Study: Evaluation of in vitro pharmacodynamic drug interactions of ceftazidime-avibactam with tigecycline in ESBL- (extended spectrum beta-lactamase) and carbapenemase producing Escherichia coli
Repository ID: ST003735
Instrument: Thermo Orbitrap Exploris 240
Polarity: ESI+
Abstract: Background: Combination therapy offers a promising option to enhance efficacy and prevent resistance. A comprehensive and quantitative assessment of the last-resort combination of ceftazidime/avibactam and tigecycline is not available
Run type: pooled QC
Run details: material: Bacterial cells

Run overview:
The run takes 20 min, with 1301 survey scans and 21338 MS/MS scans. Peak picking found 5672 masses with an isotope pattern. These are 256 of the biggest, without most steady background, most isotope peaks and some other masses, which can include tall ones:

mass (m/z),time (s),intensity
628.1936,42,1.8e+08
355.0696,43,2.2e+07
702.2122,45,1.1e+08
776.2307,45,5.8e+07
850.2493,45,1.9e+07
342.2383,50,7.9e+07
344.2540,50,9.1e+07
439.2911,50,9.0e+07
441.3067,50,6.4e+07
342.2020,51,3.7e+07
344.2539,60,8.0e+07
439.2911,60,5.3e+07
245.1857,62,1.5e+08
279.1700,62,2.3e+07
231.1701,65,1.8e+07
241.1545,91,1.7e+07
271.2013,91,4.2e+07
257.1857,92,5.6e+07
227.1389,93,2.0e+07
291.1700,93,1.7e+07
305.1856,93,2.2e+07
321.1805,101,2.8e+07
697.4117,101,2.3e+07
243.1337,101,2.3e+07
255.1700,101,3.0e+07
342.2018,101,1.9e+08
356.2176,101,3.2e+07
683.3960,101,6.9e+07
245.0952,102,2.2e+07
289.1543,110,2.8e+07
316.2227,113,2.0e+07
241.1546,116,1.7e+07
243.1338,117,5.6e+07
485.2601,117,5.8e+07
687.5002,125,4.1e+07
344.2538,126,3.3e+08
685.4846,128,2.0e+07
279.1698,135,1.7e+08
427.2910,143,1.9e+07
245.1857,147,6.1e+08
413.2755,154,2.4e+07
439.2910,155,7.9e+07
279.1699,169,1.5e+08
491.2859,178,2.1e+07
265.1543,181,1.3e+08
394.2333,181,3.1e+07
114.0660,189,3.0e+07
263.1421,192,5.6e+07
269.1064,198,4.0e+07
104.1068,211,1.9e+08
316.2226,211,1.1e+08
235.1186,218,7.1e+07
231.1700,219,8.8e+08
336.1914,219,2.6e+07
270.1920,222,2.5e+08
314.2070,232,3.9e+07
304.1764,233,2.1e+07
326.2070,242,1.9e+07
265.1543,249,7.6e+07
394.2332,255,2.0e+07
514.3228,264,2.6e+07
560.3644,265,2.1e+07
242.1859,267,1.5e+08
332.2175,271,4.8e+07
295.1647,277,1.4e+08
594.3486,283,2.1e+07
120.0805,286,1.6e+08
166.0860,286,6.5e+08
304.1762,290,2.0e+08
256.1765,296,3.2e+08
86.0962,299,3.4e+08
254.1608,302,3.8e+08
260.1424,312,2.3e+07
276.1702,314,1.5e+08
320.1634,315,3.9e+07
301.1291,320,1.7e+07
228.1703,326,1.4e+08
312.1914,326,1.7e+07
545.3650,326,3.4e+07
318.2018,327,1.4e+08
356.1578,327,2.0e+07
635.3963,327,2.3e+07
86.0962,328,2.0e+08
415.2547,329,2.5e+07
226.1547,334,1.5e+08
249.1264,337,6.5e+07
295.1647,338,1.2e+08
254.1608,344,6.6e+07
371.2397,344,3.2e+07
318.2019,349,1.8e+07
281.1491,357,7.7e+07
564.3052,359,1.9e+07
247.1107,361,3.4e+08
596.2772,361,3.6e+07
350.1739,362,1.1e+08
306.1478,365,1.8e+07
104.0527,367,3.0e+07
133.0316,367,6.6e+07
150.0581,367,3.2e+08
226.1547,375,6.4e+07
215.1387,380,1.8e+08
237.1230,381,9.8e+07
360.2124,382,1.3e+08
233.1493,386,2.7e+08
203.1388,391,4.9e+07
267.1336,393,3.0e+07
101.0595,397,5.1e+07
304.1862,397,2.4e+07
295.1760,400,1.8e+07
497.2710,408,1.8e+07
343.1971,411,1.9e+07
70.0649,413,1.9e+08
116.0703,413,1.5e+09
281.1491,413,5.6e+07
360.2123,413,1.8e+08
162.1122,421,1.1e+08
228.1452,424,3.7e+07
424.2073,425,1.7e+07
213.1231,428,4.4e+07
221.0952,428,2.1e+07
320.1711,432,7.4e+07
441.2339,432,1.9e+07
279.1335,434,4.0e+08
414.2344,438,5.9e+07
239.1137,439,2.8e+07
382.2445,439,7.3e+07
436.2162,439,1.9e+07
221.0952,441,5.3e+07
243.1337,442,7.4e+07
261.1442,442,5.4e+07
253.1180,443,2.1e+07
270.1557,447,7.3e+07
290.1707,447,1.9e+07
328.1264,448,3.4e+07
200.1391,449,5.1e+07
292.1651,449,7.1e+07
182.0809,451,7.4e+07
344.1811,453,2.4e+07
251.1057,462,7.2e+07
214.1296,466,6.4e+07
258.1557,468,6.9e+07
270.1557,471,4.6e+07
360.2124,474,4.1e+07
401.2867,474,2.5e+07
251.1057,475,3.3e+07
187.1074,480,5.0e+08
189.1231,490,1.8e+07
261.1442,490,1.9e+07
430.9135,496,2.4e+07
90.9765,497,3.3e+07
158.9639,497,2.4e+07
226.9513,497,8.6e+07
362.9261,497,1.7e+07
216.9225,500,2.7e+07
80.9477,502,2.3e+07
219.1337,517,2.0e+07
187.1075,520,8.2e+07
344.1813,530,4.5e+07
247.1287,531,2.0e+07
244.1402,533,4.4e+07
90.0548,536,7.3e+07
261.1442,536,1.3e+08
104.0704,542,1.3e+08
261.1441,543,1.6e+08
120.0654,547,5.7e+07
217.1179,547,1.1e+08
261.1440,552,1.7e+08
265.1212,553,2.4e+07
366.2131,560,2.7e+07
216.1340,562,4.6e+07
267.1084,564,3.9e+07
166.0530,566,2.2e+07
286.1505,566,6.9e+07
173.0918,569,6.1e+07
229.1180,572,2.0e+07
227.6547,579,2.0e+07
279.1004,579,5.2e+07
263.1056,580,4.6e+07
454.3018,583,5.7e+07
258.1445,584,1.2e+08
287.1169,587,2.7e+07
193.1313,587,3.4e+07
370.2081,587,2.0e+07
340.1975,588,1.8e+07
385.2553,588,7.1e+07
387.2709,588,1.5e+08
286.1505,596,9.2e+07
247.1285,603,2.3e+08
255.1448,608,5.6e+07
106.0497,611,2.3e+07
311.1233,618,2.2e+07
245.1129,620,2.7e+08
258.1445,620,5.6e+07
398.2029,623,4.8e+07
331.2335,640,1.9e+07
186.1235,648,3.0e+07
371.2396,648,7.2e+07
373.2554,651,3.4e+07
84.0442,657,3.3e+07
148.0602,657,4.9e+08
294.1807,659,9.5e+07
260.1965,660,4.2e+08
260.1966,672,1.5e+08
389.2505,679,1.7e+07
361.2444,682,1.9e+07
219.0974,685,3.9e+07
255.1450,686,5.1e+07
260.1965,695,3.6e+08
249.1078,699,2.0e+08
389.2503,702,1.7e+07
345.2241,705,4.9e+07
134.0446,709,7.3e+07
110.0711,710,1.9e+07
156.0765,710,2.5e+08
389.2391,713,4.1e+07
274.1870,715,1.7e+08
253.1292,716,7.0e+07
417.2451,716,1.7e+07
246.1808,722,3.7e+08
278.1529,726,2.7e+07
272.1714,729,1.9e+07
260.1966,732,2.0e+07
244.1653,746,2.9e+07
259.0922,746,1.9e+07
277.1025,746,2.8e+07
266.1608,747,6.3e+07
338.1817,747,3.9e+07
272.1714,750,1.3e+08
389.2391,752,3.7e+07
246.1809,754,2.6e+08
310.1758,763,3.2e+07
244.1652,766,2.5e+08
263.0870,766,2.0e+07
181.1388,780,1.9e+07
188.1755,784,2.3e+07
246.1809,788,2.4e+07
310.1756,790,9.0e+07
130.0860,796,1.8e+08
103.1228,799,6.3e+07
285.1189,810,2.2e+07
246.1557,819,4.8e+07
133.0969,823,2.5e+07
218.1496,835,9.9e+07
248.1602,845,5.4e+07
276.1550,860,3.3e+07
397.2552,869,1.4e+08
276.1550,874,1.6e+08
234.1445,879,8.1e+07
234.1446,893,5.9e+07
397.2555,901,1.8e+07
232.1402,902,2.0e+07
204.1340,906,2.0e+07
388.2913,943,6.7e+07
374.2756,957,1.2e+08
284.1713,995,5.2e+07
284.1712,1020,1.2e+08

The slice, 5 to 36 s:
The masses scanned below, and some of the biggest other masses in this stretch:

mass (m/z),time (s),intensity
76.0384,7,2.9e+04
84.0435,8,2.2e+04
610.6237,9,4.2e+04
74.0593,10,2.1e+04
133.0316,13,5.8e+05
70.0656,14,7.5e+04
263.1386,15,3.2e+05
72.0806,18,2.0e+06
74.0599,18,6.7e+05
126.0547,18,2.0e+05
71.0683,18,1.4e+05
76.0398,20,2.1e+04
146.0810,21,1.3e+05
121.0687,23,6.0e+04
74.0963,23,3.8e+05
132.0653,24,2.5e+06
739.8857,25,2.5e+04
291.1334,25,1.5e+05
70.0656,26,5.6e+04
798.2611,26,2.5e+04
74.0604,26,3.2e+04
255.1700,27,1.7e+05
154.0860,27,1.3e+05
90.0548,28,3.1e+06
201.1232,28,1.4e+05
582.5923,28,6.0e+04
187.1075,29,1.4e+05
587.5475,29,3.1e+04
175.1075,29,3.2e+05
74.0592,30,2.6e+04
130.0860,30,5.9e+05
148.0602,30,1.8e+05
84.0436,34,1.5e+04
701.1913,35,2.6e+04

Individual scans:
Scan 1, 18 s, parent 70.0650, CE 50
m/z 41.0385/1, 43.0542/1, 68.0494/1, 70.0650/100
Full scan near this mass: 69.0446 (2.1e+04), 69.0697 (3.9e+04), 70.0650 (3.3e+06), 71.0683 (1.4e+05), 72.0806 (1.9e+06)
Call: The ion is C4H8N+.
Fragment ions: 41.0385: C3H5+ (CH3N lost); 43.0542: C3H7+ (HCN lost); 70.0650: C4H8N+ precursor

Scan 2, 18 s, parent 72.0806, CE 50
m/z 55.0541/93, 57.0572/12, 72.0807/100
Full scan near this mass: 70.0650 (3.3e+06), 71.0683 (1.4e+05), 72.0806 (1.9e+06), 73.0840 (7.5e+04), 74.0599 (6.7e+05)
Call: The ion is C4H10N+. Possibly formed in the source.
Fragment ions: 55.0541: C4H7+ (NH3 lost); 72.0807: C4H10N+ precursor

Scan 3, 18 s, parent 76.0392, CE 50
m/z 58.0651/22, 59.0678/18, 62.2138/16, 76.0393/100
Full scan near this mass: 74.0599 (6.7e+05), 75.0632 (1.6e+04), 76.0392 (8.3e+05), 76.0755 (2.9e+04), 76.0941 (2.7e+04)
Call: Best ion formula, uncertain: C2H6NO2+.

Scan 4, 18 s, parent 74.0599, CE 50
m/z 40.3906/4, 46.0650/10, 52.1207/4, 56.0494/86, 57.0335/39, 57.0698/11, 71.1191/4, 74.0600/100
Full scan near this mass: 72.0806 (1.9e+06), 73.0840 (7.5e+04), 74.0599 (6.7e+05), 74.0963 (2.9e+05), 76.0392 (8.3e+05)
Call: Likely formula C3H7NO ([M+H]+, ion C3H8NO+).
Fragment ions: 46.0650: C2H8N+ (CO lost); 56.0494: C3H6N+ (H2O lost); 57.0335: C3H5O+ (NH3 lost); 74.0600: C3H8NO+ precursor
Chance of each structure for C3H7NO [M+H]+: Aminoacetone, CC(=O)CN: 0.39; Propanamide, CCC(N)=O: 0.09; 2-aminoprop-2-en-1-ol, C=C(N)CO: 0.03; other: 0.49

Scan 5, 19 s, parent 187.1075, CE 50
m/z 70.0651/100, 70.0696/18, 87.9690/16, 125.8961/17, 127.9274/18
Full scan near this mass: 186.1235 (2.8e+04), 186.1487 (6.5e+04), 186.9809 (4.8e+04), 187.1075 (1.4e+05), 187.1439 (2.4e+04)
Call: Likely formula C8H14N2O3 ([M+H]+, ion C8H15N2O3+). Likely class: Carboxylic acids and derivatives.
Fragment ions: 70.0651: C4H8N+
Chance of each structure for C8H14N2O3 [M+H]+: Alanyl-proline, CC(N)C(=O)N1CCCC1C(=O)O: 0.35; Methyl prolylglycinate, COC(=O)CNC(=O)C1CCCN1: 0.04; other: 0.61

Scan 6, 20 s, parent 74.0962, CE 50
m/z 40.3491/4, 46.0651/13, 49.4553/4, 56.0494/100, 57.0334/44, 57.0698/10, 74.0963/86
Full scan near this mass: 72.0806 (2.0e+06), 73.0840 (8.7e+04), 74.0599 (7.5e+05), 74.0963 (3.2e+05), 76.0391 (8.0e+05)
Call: Likely formula C4H11N ([M+H]+, ion C4H12N+). The spectrum may be mixed.

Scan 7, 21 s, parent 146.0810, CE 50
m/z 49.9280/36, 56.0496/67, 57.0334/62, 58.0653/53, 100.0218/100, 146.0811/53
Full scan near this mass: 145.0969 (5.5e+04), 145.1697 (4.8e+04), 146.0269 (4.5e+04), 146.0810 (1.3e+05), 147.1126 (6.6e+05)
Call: Likely formula C6H11NO3 ([M+H]+, ion C6H12NO3+).
Fragment ions: 56.0496: C3H6N+ (C3H6O3 lost); 57.0334: C3H5O+ (C3H7NO2 lost); 58.0653: C3H8N+ (C3H4O3 lost); 146.0811: C6H12NO3+ precursor
Chance of each structure for C6H11NO3 [M+H]+: NC1COC2C(O)COC12: 0.06; CC(NC1CC1O)C(=O)O (in silico): 0.04; other: 0.90

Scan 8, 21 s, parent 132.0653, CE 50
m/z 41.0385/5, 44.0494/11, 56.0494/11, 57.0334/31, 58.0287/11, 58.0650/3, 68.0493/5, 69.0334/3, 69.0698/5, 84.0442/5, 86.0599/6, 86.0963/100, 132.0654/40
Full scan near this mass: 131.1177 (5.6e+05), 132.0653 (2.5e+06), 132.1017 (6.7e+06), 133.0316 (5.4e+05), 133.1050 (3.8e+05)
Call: The ion is C5H10NO3+. The spectrum may be mixed.

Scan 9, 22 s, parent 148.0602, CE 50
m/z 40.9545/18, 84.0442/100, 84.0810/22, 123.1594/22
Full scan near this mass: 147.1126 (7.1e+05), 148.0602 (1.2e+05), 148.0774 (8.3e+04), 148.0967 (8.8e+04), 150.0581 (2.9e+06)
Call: Likely formula C5H9NO4 ([M+H]+, ion C5H10NO4+). The spectrum may be mixed.
Fragment ions: 84.0442: C4H6NO+ (CH2O2 + H2O lost)
Chance of each structure for C5H9NO4 [M+H]+: glutamic acid, NC(CCC(=O)O)C(=O)O: 0.48; 4-Hydroxyglutamate semialdehyde, NC(CC(O)C=O)C(=O)O: 0.11; other: 0.41

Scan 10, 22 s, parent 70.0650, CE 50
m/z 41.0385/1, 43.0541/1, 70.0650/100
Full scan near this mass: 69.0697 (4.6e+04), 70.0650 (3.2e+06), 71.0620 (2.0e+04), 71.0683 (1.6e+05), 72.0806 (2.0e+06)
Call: The ion is C4H8N+.
Fragment ions: 41.0385: C3H5+ (CH3N lost); 43.0541: C3H7+ (HCN lost); 70.0650: C4H8N+ precursor

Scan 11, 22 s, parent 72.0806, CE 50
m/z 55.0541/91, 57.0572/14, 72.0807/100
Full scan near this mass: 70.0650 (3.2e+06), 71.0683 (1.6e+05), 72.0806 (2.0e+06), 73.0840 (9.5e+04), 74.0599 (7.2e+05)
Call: The ion is C4H10N+.
Fragment ions: 55.0541: C4H7+ (NH3 lost); 72.0807: C4H10N+ precursor

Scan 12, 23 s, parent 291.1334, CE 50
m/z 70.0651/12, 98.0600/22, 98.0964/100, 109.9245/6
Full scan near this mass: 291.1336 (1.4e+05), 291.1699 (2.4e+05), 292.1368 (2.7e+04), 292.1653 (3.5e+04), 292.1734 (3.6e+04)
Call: Likely formula C15H18N2O4 ([M+H]+, ion C15H19N2O4+). The spectrum may be mixed.
Fragment ions: 70.0651: C4H8N+; 98.0600: C5H8NO+; 98.0964: C6H12N+

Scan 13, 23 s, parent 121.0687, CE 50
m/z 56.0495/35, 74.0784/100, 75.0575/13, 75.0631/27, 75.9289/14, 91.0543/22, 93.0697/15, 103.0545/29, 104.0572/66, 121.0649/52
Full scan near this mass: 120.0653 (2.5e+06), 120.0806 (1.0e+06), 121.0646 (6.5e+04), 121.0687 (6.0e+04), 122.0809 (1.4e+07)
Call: The ion is C4H10NO3+. The selected precursor is its M+1 isotope peak. The spectrum may be mixed.

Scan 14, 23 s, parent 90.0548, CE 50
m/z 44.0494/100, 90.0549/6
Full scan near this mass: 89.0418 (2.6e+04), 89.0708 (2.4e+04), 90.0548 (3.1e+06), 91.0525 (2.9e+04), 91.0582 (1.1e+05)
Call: Tentatively Alanine, CC(N)C(=O)O (C3H7NO2, [M+H]+). Likely class: Carboxylic acids and derivatives.
Fragment ions: 44.0494: C2H6N+ (CH2O2 lost); 90.0549: C3H8NO2+ precursor
Chance of each structure for C3H7NO2 [M+H]+: Alanine, CC(N)C(=O)O: 0.51; Sarcosine, CNCC(=O)O: 0.13; other: 0.36

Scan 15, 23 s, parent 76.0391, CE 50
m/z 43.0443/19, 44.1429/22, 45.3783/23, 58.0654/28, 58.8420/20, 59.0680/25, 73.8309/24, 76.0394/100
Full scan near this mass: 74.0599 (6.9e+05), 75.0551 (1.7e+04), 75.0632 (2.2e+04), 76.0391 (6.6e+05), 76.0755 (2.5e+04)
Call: Best ion formula, uncertain: C2H6NO2+. Some main peaks are unassigned, so the spectrum may be mixed.

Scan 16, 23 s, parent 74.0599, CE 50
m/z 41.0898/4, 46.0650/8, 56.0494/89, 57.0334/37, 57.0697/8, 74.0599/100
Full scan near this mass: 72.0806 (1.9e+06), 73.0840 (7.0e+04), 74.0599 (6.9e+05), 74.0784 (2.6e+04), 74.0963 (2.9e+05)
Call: Likely formula C3H7NO ([M+H]+, ion C3H8NO+).
Fragment ions: 46.0650: C2H8N+ (CO lost); 56.0494: C3H6N+ (H2O lost); 57.0334: C3H5O+ (NH3 lost); 74.0599: C3H8NO+ precursor
Chance of each structure for C3H7NO [M+H]+: Aminoacetone, CC(=O)CN: 0.39; Propanamide, CCC(N)=O: 0.09; 2-aminoprop-2-en-1-ol, C=C(N)CO: 0.03; other: 0.49

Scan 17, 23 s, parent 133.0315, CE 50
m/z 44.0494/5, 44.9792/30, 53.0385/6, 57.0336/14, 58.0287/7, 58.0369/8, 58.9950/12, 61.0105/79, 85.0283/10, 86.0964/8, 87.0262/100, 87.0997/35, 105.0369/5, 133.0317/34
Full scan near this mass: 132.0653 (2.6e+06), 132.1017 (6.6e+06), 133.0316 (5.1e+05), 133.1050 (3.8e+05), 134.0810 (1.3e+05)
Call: Likely formula C5H8O2S ([M+H]+, ion C5H9O2S+). The spectrum may be mixed.
Fragment ions: 44.9792: CHS+ (C4H8O2 lost); 53.0385: C4H5+ (CH4O2S lost); 57.0336: C3H5O+ (C2H4OS lost); 58.9950: C2H3S+ (C3H6O2 lost); 61.0105: C2H5S+ (C3H4O2 lost); 85.0283: C4H5O2+ (CH4S lost); 87.0262: C4H7S+ (CH2O2 lost); 105.0369: C4H9OS+ (CO lost); 133.0317: C5H9O2S+ precursor
Chance of each structure for C5H8O2S [M+H]+: 3-methylsulfanyloxolan-2-one, CSC1CCOC1=O: 0.19; other: 0.81

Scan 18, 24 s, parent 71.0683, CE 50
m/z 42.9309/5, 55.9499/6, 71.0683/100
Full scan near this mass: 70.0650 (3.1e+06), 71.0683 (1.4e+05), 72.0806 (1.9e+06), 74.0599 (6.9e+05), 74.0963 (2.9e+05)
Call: The ion is C4H8N+. The selected precursor is its M+1 isotope peak.

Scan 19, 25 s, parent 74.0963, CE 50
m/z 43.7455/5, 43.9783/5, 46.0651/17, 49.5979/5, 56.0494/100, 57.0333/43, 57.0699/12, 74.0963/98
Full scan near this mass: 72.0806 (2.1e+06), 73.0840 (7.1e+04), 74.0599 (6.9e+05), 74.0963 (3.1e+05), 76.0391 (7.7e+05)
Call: Likely formula C4H11N ([M+H]+, ion C4H12N+). The spectrum may be mixed.

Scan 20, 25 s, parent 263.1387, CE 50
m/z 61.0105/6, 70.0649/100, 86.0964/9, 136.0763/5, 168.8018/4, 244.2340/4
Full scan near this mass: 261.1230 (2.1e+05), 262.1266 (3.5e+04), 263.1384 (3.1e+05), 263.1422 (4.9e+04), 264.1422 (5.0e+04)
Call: [M+H]+ of C14H18N2O3; probably Prolylyphenylalanine, O=C(O)C(Cc1ccccc1)NC(=O)C1CCCN1 or a near isomer.
Fragment ions: 70.0649: C4H8N+; 86.0964: C5H12N+; 136.0763: C8H10NO+
Chance of each structure for C14H18N2O3 [M+H]+: Prolylyphenylalanine, O=C(O)C(Cc1ccccc1)NC(=O)C1CCCN1: 0.35; other: 0.65

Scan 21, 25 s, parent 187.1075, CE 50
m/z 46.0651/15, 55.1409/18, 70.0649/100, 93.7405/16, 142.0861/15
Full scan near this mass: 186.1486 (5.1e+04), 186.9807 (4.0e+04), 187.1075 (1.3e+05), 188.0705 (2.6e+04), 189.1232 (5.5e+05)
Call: Likely formula C8H14N2O3 ([M+H]+, ion C8H15N2O3+).
Fragment ions: 46.0651: C2H8N+; 70.0649: C4H8N+; 142.0861: C7H12NO2+ (CH3NO lost)
Chance of each structure for C8H14N2O3 [M+H]+: Alanyl-proline, CC(N)C(=O)N1CCCC1C(=O)O: 0.27; other: 0.73

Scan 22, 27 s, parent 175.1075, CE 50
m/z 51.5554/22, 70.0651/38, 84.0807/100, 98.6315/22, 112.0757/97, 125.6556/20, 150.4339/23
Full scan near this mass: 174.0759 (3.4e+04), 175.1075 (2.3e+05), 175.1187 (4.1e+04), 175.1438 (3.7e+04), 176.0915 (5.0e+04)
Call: The ion is C7H15N2O3+.
Fragment ions: 70.0651: C4H8N+; 84.0807: C5H10N+ (C2H5NO3 lost); 112.0757: C6H10NO+ (CH5NO2 lost)
Chance of each structure for C7H14N2O3 [M+H]+: N-epsilon-Formyl-L-lysine, NC(CCCCNC=O)C(=O)O: 0.14; other: 0.86

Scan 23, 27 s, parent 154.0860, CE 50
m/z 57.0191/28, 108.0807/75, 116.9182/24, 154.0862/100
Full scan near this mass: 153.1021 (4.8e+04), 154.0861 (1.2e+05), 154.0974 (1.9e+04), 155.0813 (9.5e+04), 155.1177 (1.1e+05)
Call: Likely formula C8H11NO2 ([M+H]+, ion C8H12NO2+).
Fragment ions: 108.0807: C7H10N+ (CH2O2 lost); 154.0862: C8H12NO2+ precursor

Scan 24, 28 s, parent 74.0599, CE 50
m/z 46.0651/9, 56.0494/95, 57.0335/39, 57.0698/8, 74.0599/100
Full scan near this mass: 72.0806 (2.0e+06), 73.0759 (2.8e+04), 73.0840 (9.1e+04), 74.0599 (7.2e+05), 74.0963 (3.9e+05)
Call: Likely formula C3H7NO ([M+H]+, ion C3H8NO+).
Fragment ions: 46.0651: C2H8N+ (CO lost); 56.0494: C3H6N+ (H2O lost); 57.0335: C3H5O+ (NH3 lost); 74.0599: C3H8NO+ precursor
Chance of each structure for C3H7NO [M+H]+: Aminoacetone, CC(=O)CN: 0.39; Propanamide, CCC(N)=O: 0.09; 2-aminoprop-2-en-1-ol, C=C(N)CO: 0.03; other: 0.49

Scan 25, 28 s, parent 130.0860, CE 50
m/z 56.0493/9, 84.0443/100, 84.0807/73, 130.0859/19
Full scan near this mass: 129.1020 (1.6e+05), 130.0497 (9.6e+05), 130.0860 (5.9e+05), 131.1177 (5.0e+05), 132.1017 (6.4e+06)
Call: Tentatively Pipecolic acid, O=C(O)C1CCCCN1 (C6H11NO2, [M+H]+). Likely class: Carboxylic acids and derivatives. The spectrum may be mixed.
Fragment ions: 56.0493: C3H6N+ (C3H6O2 lost); 84.0443: C4H6NO+ (C2H6O lost); 84.0807: C5H10N+ (CH2O2 lost); 130.0859: C6H12NO2+ precursor
Chance of each structure for C6H11NO2 [M+H]+: Pipecolic acid, O=C(O)C1CCCCN1: 0.70; other: 0.30

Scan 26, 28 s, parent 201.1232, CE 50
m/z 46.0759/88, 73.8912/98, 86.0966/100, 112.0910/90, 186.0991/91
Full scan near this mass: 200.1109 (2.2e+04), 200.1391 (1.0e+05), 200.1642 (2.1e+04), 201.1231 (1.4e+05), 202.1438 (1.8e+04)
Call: The ion is C9H17N2O3+. This scan alone may not settle the call. Some main peaks are unassigned, so the spectrum may be mixed.

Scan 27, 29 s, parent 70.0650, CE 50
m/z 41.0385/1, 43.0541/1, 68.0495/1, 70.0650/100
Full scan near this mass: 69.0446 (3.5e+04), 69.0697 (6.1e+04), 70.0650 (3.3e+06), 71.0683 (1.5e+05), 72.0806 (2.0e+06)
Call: The ion is C4H8N+.
Fragment ions: 41.0385: C3H5+ (CH3N lost); 43.0541: C3H7+ (HCN lost); 70.0650: C4H8N+ precursor

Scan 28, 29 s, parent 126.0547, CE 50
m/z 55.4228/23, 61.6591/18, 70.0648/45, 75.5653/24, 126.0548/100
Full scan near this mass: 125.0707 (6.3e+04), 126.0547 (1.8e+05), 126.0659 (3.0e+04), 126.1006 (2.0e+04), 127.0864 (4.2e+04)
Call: The ion is C6H8NO2+. This scan alone may not settle the call.

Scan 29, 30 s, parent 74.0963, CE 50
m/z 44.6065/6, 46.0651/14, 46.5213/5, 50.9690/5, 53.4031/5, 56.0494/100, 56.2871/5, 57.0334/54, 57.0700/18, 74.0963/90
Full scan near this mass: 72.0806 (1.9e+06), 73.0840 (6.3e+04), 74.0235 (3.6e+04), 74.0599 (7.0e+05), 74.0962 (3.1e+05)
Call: Likely formula C4H11N ([M+H]+, ion C4H12N+). The spectrum may be mixed.

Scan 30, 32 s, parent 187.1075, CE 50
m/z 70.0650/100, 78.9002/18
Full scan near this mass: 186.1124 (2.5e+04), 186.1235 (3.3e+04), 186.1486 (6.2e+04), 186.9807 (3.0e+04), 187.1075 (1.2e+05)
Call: The ion is C8H15N2O3+. This scan alone may not settle the call.
Fragment ions: 70.0650: C4H8N+
Chance of each structure for C8H14N2O3 [M+H]+: Alanyl-proline, CC(N)C(=O)N1CCCC1C(=O)O: 0.10; Methyl prolylglycinate, COC(=O)CNC(=O)C1CCCN1: 0.05; other: 0.85

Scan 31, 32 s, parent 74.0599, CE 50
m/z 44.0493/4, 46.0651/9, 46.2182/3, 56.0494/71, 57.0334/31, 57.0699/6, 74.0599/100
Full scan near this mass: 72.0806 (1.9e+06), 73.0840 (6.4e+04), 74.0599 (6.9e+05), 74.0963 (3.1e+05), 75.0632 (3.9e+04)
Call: Likely formula C3H7NO ([M+H]+, ion C3H8NO+).
Fragment ions: 44.0493: C2H6N+ (CH2O lost); 46.0651: C2H8N+ (CO lost); 56.0494: C3H6N+ (H2O lost); 57.0334: C3H5O+ (NH3 lost); 74.0599: C3H8NO+ precursor
Chance of each structure for C3H7NO [M+H]+: Aminoacetone, CC(=O)CN: 0.39; Propanamide, CCC(N)=O: 0.09; 2-aminoprop-2-en-1-ol, C=C(N)CO: 0.03; other: 0.49

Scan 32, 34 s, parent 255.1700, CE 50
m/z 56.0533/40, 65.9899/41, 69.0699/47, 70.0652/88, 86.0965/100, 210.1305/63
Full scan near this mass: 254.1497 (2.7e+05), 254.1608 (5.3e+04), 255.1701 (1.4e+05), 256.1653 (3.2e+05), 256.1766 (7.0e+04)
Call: Best ion formula, uncertain: C13H23N2O3+.
Fragment ions: 69.0699: C5H9+; 70.0652: C4H8N+; 86.0965: C5H12N+

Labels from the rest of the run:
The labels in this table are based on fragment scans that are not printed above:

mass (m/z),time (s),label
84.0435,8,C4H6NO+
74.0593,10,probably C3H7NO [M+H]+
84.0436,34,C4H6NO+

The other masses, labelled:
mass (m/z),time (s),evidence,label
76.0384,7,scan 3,tentatively C2H6NO2+
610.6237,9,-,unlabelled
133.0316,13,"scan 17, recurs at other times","probably C5H8O2S [M+H]+ (the spectrum may be mixed) (perhaps background, or a peak's tail)"
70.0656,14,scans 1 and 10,C4H8N+
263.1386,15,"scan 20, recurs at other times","likely Prolylyphenylalanine or an isomer, C14H18N2O3 [M+H]+ (perhaps background, or a peak's tail)"
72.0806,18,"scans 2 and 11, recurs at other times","C4H10N+ (perhaps background, or a peak's tail)"
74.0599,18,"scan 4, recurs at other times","probably C3H7NO [M+H]+ (perhaps background, or a peak's tail)"
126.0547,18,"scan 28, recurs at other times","probably C6H8NO2+ (perhaps background, or a peak's tail)"
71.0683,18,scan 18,perhaps an isotope peak of C4H8N+
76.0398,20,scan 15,tentatively C2H6NO2+ (the spectrum may be mixed)
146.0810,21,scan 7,probably C6H11NO3 [M+H]+
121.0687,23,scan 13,perhaps an isotope peak of C4H10NO3+
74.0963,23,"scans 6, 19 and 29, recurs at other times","probably C4H11N [M+H]+ (the spectrum may be mixed) (perhaps background, or a peak's tail)"
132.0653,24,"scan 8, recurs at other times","probably C5H10NO3+ (the spectrum may be mixed) (perhaps background, or a peak's tail)"
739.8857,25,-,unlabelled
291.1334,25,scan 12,probably C15H18N2O4 [M+H]+ (the spectrum may be mixed)
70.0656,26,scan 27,C4H8N+
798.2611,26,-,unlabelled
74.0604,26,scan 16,probably C3H7NO [M+H]+
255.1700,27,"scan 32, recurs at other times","tentatively C13H23N2O3+ (perhaps background, or a peak's tail)"
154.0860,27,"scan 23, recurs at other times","probably C8H11NO2 [M+H]+ (perhaps background, or a peak's tail)"
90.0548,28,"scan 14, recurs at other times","tentatively Alanine, C3H7NO2 [M+H]+ (perhaps background, or a peak's tail)"
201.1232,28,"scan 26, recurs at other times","probably C9H17N2O3+ (the spectrum may be mixed) (perhaps background, or a peak's tail)"
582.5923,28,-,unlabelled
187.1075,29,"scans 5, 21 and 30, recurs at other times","probably C8H14N2O3 [M+H]+ (perhaps background, or a peak's tail)"
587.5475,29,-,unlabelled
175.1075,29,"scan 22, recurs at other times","C7H15N2O3+ (perhaps background, or a peak's tail)"
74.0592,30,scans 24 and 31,probably C3H7NO [M+H]+
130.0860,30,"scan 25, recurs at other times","tentatively Pipecolic acid, C6H11NO2 [M+H]+ (the spectrum may be mixed) (perhaps background, or a peak's tail)"
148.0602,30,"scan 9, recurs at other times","probably C5H9NO4 [M+H]+ (the spectrum may be mixed) (perhaps background, or a peak's tail)"
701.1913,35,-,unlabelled